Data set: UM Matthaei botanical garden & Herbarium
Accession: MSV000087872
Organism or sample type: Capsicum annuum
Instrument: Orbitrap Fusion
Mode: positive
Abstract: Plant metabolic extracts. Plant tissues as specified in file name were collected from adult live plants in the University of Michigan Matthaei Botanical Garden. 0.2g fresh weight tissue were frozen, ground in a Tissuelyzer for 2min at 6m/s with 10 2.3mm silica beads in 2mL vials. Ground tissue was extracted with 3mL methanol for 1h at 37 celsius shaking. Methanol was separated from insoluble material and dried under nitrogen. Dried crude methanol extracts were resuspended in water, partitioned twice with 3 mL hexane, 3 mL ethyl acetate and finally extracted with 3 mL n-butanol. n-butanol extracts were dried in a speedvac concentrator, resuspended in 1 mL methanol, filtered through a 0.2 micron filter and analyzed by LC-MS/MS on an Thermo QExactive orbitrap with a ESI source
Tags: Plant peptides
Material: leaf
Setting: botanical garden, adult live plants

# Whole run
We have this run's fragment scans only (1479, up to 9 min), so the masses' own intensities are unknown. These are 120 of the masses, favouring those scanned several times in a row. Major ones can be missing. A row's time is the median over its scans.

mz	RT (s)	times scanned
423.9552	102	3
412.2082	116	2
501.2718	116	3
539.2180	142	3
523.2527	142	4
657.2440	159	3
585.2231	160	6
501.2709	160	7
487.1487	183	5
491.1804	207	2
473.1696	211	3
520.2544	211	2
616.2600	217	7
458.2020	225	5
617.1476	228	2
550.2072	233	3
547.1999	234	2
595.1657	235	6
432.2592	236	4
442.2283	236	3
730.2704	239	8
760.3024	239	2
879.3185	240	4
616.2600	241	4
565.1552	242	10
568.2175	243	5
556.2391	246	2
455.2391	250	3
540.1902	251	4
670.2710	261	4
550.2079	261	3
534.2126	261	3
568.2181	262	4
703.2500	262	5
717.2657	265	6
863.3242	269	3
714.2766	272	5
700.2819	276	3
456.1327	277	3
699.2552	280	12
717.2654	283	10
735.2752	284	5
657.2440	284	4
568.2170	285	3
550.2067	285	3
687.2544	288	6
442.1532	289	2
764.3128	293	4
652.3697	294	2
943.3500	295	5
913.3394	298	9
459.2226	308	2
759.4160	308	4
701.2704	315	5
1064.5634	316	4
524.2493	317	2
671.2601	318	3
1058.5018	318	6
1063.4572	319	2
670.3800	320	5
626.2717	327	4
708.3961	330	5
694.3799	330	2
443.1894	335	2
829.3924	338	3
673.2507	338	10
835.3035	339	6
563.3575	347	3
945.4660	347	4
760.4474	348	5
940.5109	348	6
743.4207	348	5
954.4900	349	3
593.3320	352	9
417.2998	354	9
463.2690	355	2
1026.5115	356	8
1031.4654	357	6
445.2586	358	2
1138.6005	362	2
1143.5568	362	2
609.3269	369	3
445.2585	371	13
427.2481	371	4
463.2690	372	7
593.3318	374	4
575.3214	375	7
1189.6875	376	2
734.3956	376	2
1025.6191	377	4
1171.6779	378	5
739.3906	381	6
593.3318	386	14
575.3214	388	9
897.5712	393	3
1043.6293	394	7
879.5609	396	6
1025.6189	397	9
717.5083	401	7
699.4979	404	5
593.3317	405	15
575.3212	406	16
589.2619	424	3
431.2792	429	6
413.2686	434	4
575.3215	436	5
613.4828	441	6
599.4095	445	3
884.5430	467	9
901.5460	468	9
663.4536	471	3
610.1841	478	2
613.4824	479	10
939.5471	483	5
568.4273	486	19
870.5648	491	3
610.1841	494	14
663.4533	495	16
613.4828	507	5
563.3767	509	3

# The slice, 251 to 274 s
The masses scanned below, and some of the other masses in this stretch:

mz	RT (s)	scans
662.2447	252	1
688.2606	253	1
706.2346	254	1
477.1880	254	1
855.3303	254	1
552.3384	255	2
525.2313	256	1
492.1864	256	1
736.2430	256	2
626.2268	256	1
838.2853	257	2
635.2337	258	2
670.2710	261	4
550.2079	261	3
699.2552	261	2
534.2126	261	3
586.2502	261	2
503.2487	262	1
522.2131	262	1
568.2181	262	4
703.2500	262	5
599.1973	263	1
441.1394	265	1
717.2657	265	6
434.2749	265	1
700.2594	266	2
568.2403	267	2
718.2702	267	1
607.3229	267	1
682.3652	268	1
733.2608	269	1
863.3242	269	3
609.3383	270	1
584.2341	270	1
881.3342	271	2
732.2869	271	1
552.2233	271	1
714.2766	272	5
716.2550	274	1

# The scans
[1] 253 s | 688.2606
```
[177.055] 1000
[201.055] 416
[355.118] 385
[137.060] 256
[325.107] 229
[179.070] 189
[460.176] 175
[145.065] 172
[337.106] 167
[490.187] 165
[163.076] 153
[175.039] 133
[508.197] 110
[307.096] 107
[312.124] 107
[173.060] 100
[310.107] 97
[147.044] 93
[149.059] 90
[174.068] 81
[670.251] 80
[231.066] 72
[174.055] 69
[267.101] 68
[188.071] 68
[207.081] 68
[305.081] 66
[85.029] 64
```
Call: Tentative composition C34H42NO14+. This ion alone may not settle the call. (p = 0.73).
Peak formulas, by exact mass: m/z 670.251 C34H40NO13+ (loss of H2O); m/z 508.197 C28H30NO8+; m/z 490.187 C28H28NO7+; m/z 460.176 C27H26NO6+; m/z 355.118 C20H19O6+; m/z 325.107 C19H17O5+; m/z 312.124 C18H18NO4+; m/z 310.107 C18H16NO4+; m/z 307.096 C19H15O4+; m/z 305.081 C19H13O4+; m/z 267.101 C17H15O3+; m/z 231.066 C13H11O4+; m/z 207.081 C15H11O+; m/z 201.055 C12H9O3+; m/z 188.071 C11H10NO2+; m/z 179.070 C10H11O3+; m/z 177.055 C10H9O3+; m/z 175.039 C10H7O3+; m/z 174.055 C10H8NO2+; m/z 173.060 C11H9O2+; m/z 163.076 C10H11O2+; m/z 149.059 C9H9O2+; m/z 147.044 C9H7O2+; m/z 145.065 C10H9O+; m/z 137.060 C8H9O2+; m/z 85.029 C4H5O2+

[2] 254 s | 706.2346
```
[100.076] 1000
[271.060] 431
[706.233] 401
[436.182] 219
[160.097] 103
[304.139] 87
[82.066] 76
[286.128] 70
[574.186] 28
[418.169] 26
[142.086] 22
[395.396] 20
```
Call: Formula candidates: C33H40NO16+ 0.75. Assuming C33H40NO16+: assigned ions: 436.182 C18H30NO11+, 304.139 C13H22NO7+, 286.128 C13H20NO6+, 271.060 C15H11O5+, 160.097 C7H14NO3+.

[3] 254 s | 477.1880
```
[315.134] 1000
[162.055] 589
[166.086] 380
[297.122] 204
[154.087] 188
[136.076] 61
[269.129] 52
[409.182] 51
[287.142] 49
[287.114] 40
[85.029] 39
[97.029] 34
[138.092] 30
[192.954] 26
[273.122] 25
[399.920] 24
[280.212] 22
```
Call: Low-mass fragments fit 154.087 C8H12NO2+, 136.076 C8H10NO+.

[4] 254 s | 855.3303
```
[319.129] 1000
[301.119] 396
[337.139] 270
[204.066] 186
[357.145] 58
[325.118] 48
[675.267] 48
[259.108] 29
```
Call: Likely formula C41H50N4O16 ([M+H]+, ion C41H51N4O16+). (p = 0.76).
Peak formulas, by exact mass: m/z 675.267 C35H39N4O10+; m/z 357.145 C19H21N2O5+; m/z 337.139 C16H21N2O6+; m/z 325.118 C18H17N2O4+; m/z 319.129 C16H19N2O5+; m/z 301.119 C16H17N2O4+; m/z 204.066 C11H10NO3+

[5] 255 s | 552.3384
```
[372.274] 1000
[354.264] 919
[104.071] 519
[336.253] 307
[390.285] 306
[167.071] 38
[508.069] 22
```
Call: Likely formula C26H49NO11 ([M+H]+, ion C26H50NO11+). (p = 0.82). Class: Fatty Acyls.
Peak formulas, by exact mass: m/z 390.285 C20H40NO6+; m/z 372.274 C20H38NO5+; m/z 354.264 C20H36NO4+; m/z 104.071 C4H10NO2+

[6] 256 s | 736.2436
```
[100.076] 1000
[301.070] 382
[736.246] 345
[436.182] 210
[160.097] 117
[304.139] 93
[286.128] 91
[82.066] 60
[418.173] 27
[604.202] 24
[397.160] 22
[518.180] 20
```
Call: Low-mass fragments fit 160.097 C7H14NO3+, 100.076 C5H10NO+.

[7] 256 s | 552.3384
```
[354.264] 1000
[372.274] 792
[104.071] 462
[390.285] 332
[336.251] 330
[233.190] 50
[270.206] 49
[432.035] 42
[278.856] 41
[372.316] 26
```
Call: Likely formula C26H49NO11 ([M+H]+, ion C26H50NO11+). (p = 0.82). Class: Fatty Acyls.
Peak formulas, by exact mass: m/z 390.285 C20H40NO6+; m/z 372.274 C20H38NO5+; m/z 354.264 C20H36NO4+; m/z 270.206 C15H28NO3+; m/z 233.190 C16H25O+; m/z 104.071 C4H10NO2+

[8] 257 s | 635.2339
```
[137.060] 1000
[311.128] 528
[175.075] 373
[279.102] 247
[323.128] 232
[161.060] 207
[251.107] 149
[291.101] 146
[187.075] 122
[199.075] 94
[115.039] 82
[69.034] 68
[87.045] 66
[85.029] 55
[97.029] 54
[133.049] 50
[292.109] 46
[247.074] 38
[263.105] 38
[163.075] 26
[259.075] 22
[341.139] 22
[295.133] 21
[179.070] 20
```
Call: The ion is C31H39O14+. (p = 1.00).
Peak formulas, by exact mass: m/z 323.128 C20H19O4+; m/z 311.128 C19H19O4+; m/z 291.101 C19H15O3+; m/z 279.102 C18H15O3+; m/z 251.107 C17H15O2+; m/z 199.075 C13H11O2+; m/z 187.075 C12H11O2+; m/z 175.075 C11H11O2+; m/z 161.060 C10H9O2+; m/z 137.060 C8H9O2+; m/z 133.049 C5H9O4+; m/z 115.039 C5H7O3+; m/z 97.029 C5H5O2+; m/z 87.045 C4H7O2+; m/z 85.029 C4H5O2+; m/z 69.034 C4H5O+

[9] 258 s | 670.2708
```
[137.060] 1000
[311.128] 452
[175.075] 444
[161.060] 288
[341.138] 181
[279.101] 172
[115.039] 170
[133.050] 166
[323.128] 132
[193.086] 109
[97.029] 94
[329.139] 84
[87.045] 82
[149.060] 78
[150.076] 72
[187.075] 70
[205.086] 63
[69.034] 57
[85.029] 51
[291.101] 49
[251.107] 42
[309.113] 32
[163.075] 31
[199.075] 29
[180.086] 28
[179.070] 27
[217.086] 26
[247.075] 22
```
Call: [M+NH4]+ of C31H40O15; a weak lead is COc1cc(C2Oc3c(OC)cc(C=CCO)cc3C2CO)ccc1OC1OC(CO)C(O)C(O)C1OC1OCC(O)(CO)C1O or something close to it. (p = 0.52). Class: 2-arylbenzofuran flavonoids.
Ranked candidates for C31H40O15 [M+NH4]+: COc1cc(C2Oc3c(OC)cc(C=CCO)cc3C2CO)ccc1OC1OC(CO)C(O)C(O)C1OC1OCC(O)(CO)C1O: 34%; COc1cc(C2OCC3C(c4ccc(OC5OCC(O)(CO)C5O)c(OC)c4)OCC23)ccc1OC1OC(CO)C(O)C(O)C1O: 5%; something else: 61%
Peak formulas, by exact mass: m/z 341.138 C20H21O5+; m/z 329.139 C19H21O5+; m/z 323.128 C20H19O4+; m/z 311.128 C19H19O4+; m/z 291.101 C19H15O3+; m/z 279.101 C18H15O3+; m/z 251.107 C17H15O2+; m/z 205.086 C12H13O3+; m/z 193.086 C11H13O3+; m/z 187.075 C12H11O2+; m/z 175.075 C11H11O2+; m/z 161.060 C10H9O2+; m/z 150.076 C5H12NO4+; m/z 149.060 C9H9O2+; m/z 137.060 C8H9O2+; m/z 133.050 C5H9O4+; m/z 115.039 C5H7O3+; m/z 97.029 C5H5O2+; m/z 87.045 C4H7O2+; m/z 85.029 C4H5O2+; m/z 69.034 C4H5O+

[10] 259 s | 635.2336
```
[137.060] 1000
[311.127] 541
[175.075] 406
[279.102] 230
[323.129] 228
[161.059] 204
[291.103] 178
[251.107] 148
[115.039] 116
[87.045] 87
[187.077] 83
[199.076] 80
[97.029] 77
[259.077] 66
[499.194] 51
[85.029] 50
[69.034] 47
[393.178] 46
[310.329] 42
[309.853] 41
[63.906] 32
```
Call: The ion is C31H39O14+. (p = 1.00).
Peak formulas, by exact mass: m/z 323.129 C20H19O4+; m/z 311.127 C19H19O4+; m/z 279.102 C18H15O3+; m/z 251.107 C17H15O2+; m/z 199.076 C13H11O2+; m/z 175.075 C11H11O2+; m/z 161.059 C10H9O2+; m/z 137.060 C8H9O2+; m/z 115.039 C5H7O3+; m/z 97.029 C5H5O2+; m/z 87.045 C4H7O2+; m/z 85.029 C4H5O2+; m/z 69.034 C4H5O+

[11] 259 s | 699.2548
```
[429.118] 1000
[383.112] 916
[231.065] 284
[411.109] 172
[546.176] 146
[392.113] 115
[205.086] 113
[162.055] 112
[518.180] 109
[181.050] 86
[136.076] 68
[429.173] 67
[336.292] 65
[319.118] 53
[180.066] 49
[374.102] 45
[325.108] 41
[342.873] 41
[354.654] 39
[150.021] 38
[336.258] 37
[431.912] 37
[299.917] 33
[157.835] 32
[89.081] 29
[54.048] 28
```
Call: Tentative composition C38H39N2O11+. This ion alone may not settle the call. (p = 0.82).
Peak formulas, by exact mass: m/z 546.176 C30H28NO9+; m/z 518.180 C29H28NO8+; m/z 429.118 C22H21O9+; m/z 411.109 C22H19O8+; m/z 392.113 C22H18NO6+; m/z 383.112 C21H19O7+; m/z 374.102 C22H16NO5+; m/z 325.108 C19H17O5+; m/z 319.118 C17H19O6+; m/z 231.065 C13H11O4+; m/z 205.086 C12H13O3+; m/z 181.050 C9H9O4+; m/z 180.066 C9H10NO3+; m/z 162.055 C9H8NO2+; m/z 136.076 C8H10NO+

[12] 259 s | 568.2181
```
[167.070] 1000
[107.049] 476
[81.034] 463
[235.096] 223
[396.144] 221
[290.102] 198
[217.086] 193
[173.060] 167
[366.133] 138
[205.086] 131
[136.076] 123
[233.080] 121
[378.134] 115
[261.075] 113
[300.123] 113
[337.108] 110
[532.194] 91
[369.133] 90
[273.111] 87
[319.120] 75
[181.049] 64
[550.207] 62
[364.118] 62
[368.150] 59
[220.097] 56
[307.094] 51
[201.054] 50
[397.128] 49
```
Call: Likely formula C30H33NO10 ([M+H]+, ion C30H34NO10+). (p = 0.94).
Peak formulas, by exact mass: m/z 550.207 C30H32NO9+ (loss of H2O); m/z 397.128 C22H21O7+; m/z 396.144 C22H22NO6+; m/z 378.134 C22H20NO5+; m/z 369.133 C21H21O6+; m/z 368.150 C21H22NO5+; m/z 366.133 C21H20NO5+; m/z 364.118 C21H18NO5+; m/z 337.108 C20H17O5+; m/z 300.123 C17H18NO4+; m/z 290.102 C15H16NO5+; m/z 235.096 C13H15O4+; m/z 233.080 C13H13O4+; m/z 220.097 C12H14NO3+; m/z 217.086 C13H13O3+; m/z 205.086 C12H13O3+; m/z 201.054 C12H9O3+; m/z 181.049 C9H9O4+; m/z 173.060 C11H9O2+; m/z 167.070 C9H11O3+; m/z 136.076 C8H10NO+; m/z 107.049 C7H7O+; m/z 81.034 C5H5O+

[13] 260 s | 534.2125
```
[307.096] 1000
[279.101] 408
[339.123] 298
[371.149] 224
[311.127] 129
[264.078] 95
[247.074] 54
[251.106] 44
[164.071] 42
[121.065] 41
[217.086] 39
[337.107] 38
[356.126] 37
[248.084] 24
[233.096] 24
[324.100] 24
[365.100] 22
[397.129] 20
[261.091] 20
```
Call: Formula candidates: C30H32NO8+ 0.87. If right, neutral C30H31NO8, [M+H]+. Assuming C30H32NO8+: assigned product ions: 371.149 C21H23O6+, 339.123 C20H19O5+, 311.127 C19H19O4+, 307.096 C19H15O4+, 279.101 C18H15O3+, 251.106 C17H15O2+, 164.071 C9H10NO2+, 121.065 C8H9O+.

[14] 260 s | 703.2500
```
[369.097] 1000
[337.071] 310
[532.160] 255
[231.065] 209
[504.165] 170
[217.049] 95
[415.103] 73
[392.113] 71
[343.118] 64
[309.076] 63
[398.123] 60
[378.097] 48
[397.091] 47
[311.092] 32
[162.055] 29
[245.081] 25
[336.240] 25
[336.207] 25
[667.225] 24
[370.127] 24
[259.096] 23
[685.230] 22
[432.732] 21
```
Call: Formula candidates: C37H39N2O12+ 0.24.

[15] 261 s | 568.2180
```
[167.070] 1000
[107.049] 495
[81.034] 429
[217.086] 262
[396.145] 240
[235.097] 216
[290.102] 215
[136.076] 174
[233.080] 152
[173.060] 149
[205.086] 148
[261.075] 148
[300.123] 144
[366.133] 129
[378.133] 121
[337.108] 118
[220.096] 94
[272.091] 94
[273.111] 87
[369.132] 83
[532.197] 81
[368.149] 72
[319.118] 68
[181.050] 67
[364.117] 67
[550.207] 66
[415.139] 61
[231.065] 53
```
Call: Likely formula C30H33NO10 ([M+H]+, ion C30H34NO10+). (p = 0.94).
Peak formulas, by exact mass: m/z 550.207 C30H32NO9+ (loss of H2O); m/z 532.197 C30H30NO8+ (loss of 2 H2O); m/z 415.139 C22H23O8+; m/z 396.145 C22H22NO6+; m/z 378.133 C22H20NO5+; m/z 368.149 C21H22NO5+; m/z 366.133 C21H20NO5+; m/z 337.108 C20H17O5+; m/z 319.118 C17H19O6+; m/z 300.123 C17H18NO4+; m/z 290.102 C15H16NO5+; m/z 272.091 C15H14NO4+; m/z 261.075 C14H13O5+; m/z 235.097 C13H15O4+; m/z 233.080 C13H13O4+; m/z 231.065 C13H11O4+; m/z 217.086 C13H13O3+; m/z 205.086 C12H13O3+; m/z 181.050 C9H9O4+; m/z 173.060 C11H9O2+; m/z 167.070 C9H11O3+; m/z 136.076 C8H10NO+; m/z 107.049 C7H7O+; m/z 81.034 C5H5O+

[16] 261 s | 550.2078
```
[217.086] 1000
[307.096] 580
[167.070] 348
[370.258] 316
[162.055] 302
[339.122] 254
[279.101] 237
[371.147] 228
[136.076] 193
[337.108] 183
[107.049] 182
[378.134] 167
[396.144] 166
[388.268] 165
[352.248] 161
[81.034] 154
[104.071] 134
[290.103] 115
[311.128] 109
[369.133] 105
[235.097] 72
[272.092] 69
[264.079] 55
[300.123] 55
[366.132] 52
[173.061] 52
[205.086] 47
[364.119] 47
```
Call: Appears at about the same time as scan 12, and together they fit one molecule, C30H33NO10, as [M+H]+ there and [M+H-H2O]+ here. So this ion is probably C30H32NO9+.
Peak formulas, by exact mass: m/z 396.144 C22H22NO6+; m/z 378.134 C22H20NO5+; m/z 369.133 C21H21O6+; m/z 364.119 C21H18NO5+; m/z 339.122 C20H19O5+; m/z 337.108 C20H17O5+; m/z 311.128 C19H19O4+; m/z 307.096 C19H15O4+; m/z 300.123 C17H18NO4+; m/z 290.103 C15H16NO5+; m/z 279.101 C18H15O3+; m/z 272.092 C15H14NO4+; m/z 235.097 C13H15O4+; m/z 217.086 C13H13O3+; m/z 205.086 C12H13O3+; m/z 173.061 C11H9O2+; m/z 167.070 C9H11O3+; m/z 162.055 C9H8NO2+; m/z 136.076 C8H10NO+; m/z 107.049 C7H7O+; m/z 104.071 C4H10NO2+; m/z 81.034 C5H5O+

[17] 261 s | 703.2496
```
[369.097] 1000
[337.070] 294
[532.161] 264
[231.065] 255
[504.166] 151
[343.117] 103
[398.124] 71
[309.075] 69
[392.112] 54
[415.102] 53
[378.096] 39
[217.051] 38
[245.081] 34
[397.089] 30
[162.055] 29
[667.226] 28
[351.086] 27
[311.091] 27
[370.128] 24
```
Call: No annotation.

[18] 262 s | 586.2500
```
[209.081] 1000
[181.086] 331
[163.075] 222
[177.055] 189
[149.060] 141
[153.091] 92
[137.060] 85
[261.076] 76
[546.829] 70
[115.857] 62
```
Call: [M+NH4]+ of C27H36O13; a weak lead is Citrusin B, COc1cc(C(O)C(CO)Oc2c(OC)cc(C=CCO)cc2OC)ccc1OC1OC(CO)C(O)C(O)C1O or something close to it. (p = 0.52).
Ranked candidates for C27H36O13 [M+NH4]+: Citrusin B, COc1cc(C(O)C(CO)Oc2c(OC)cc(C=CCO)cc2OC)ccc1OC1OC(CO)C(O)C(O)C1O: 30%; Guaiacylglycerol beta-sinapyl ether 7-O-glucoside, COc1cc(C(OC2OC(CO)C(O)C(O)C2O)C(CO)Oc2c(OC)cc(C=CCO)cc2OC)ccc1O: 11%; COc1cc(C(O)C(CO)Oc2c(OC)cc(C=CCOC3OC(CO)C(O)C(O)C3O)cc2OC)ccc1O: 3%; something else: 56%
Peak formulas, by exact mass: m/z 261.076 C14H13O5+; m/z 209.081 C11H13O4+; m/z 181.086 C10H13O3+; m/z 177.055 C10H9O3+; m/z 163.075 C10H11O2+; m/z 153.091 C9H13O2+; m/z 149.060 C9H9O2+; m/z 137.060 C8H9O2+

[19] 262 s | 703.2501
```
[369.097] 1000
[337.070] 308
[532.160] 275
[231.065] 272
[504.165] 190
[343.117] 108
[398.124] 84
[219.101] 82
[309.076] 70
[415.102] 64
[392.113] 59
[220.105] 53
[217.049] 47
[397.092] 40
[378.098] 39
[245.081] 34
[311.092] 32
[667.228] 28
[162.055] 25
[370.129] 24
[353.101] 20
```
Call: Formula candidates: C37H39N2O12+ 0.74. If right, neutral C37H38N2O12, [M+H]+. Assuming C37H39N2O12+: fragment formulas: 532.160 C29H26NO9+, 504.165 C28H26NO8+, 415.102 C21H19O9+, 398.124 C21H20NO7+, 397.092 C21H17O8+, 392.113 C22H18NO6+, 369.097 C20H17O7+, 343.117 C19H19O6+, 337.070 C19H13O6+, 309.076 C18H13O5+, 231.065 C13H11O4+, 219.101 C13H15O3+.

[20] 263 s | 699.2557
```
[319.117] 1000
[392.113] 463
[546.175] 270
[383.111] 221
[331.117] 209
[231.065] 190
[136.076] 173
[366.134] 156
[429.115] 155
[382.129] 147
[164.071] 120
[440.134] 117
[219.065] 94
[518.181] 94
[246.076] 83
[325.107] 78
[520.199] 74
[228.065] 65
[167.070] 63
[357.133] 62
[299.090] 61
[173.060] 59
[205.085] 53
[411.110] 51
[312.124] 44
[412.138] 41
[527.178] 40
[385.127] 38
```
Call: Tentative composition C38H39N2O11+. This ion alone may not settle the call. (p = 0.85).
Peak formulas, by exact mass: m/z 546.175 C30H28NO9+; m/z 518.181 C29H28NO8+; m/z 440.134 C23H22NO8+; m/z 429.115 C17H21N2O11+; m/z 392.113 C22H18NO6+; m/z 382.129 C21H20NO6+; m/z 366.134 C21H20NO5+; m/z 357.133 C20H21O6+; m/z 331.117 C18H19O6+; m/z 325.107 C19H17O5+; m/z 319.117 C17H19O6+; m/z 246.076 C13H12NO4+; m/z 231.065 C13H11O4+; m/z 228.065 C13H10NO3+; m/z 219.065 C12H11O4+; m/z 205.085 C12H13O3+; m/z 173.060 C11H9O2+; m/z 167.070 C9H11O3+; m/z 164.071 C9H10NO2+; m/z 136.076 C8H10NO+

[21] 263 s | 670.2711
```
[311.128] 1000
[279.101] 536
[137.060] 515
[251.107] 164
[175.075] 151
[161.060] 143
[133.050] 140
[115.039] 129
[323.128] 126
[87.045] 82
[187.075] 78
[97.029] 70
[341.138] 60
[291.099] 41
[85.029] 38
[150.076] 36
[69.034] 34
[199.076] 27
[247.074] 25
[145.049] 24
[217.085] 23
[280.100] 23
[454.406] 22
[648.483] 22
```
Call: [M+NH4]+ of C31H40O15; a weak lead is COc1cc(C2Oc3c(OC)cc(C=CCOC4OC(CO)C(O)C(O)C4OC4OCC(O)(CO)C4O)cc3C2CO)ccc1O or something close to it. (p = 0.52). Class: 2-arylbenzofuran flavonoids.
Peak formulas, by exact mass: m/z 341.138 C20H21O5+; m/z 323.128 C20H19O4+; m/z 311.128 C19H19O4+; m/z 279.101 C18H15O3+; m/z 251.107 C17H15O2+; m/z 187.075 C12H11O2+; m/z 175.075 C11H11O2+; m/z 161.060 C10H9O2+; m/z 137.060 C8H9O2+; m/z 133.050 C5H9O4+; m/z 115.039 C5H7O3+; m/z 97.029 C5H5O2+; m/z 87.045 C4H7O2+

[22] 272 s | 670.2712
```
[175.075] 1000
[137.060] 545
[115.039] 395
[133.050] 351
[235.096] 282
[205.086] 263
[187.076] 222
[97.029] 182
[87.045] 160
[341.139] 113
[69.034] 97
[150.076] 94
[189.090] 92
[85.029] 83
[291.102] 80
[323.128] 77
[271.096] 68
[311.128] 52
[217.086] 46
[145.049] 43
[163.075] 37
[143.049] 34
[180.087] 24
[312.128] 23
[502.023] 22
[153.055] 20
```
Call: Likely formula C31H40O15 ([M+NH4]+, ion C31H44NO15+). (p = 0.99). Class: Lignan glycosides.
Ranked candidates for C31H40O15 [M+NH4]+: COc1cc(C2OCC3C(c4ccc(OC5OCC(O)(CO)C5O)c(OC)c4)OCC23)ccc1OC1OC(CO)C(O)C(O)C1O: 24%; COc1cc(C2OCC3C(c4ccc(OC5OC(COC6OCC(O)(CO)C6O)C(O)C(O)C5O)c(OC)c4)OCC23)ccc1O: 6%; COc1cc(C2OCC3C(c4ccc(OC5OC(CO)C(O)C(O)C5OC5OCC(O)(CO)C5O)c(OC)c4)OCC23)ccc1O: 5%; something else: 65%
Peak formulas, by exact mass: m/z 341.139 C20H21O5+; m/z 323.128 C20H19O4+; m/z 311.128 C19H19O4+; m/z 291.102 C19H15O3+; m/z 271.096 C16H15O4+; m/z 235.096 C13H15O4+; m/z 217.086 C13H13O3+; m/z 205.086 C12H13O3+; m/z 189.090 C12H13O2+; m/z 187.076 C12H11O2+; m/z 175.075 C11H11O2+; m/z 150.076 C5H12NO4+; m/z 145.049 C6H9O4+; m/z 137.060 C8H9O2+; m/z 133.050 C5H9O4+; m/z 115.039 C5H7O3+; m/z 97.029 C5H5O2+; m/z 87.045 C4H7O2+; m/z 85.029 C4H5O2+; m/z 69.034 C4H5O+

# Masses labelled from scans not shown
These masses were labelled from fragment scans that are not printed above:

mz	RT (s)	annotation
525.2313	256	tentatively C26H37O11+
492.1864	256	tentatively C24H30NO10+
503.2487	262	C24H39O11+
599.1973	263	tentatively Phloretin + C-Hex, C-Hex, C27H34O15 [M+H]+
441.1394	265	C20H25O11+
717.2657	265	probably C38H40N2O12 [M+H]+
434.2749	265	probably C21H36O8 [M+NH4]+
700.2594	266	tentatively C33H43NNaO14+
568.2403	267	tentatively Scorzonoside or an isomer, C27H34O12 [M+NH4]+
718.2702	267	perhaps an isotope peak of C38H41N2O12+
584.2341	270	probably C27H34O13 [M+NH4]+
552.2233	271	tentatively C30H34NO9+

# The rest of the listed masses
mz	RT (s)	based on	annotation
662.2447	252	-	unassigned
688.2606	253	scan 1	tentatively C34H42NO14+
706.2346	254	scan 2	unassigned
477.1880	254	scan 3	unassigned
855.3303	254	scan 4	probably C41H50N4O16 [M+H]+
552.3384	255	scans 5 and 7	probably C26H49NO11 [M+H]+
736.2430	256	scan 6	unassigned
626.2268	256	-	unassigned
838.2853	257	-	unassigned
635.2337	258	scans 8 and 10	C31H39O14+
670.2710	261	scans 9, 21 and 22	tentatively COc1cc(C2Oc3c(OC)cc(C=CCO)cc3C2CO)ccc1OC1OC(CO)C(O)C(O)C1OC1OCC(O)(CO)C1O or an isomer, C31H40O15 [M+NH4]+
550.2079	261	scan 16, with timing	probably [M+H-H2O]+ of the molecule that gives 568.2181 (C30H33NO10)
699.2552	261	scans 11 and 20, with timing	probably [M+H-H2O]+ of the molecule that gives 717.2657 (C38H40N2O12)
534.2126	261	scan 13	unassigned
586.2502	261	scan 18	tentatively Citrusin B or an isomer, C27H36O13 [M+NH4]+
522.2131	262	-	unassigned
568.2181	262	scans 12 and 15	probably C30H33NO10 [M+H]+
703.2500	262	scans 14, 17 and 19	unassigned
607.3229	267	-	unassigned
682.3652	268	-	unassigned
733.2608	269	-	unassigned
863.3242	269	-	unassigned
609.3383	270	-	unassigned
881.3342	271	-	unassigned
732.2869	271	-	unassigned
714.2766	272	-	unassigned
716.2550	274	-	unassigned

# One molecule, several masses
- At 262 s, 2 masses probably come from one molecule, C30H33NO10: 568.2181 [M+H]+ and 550.2079 [M+H-H2O]+.
- At 265 s, 2 masses probably come from one molecule, C38H40N2O12: 717.2657 [M+H]+ and 699.2552 [M+H-H2O]+.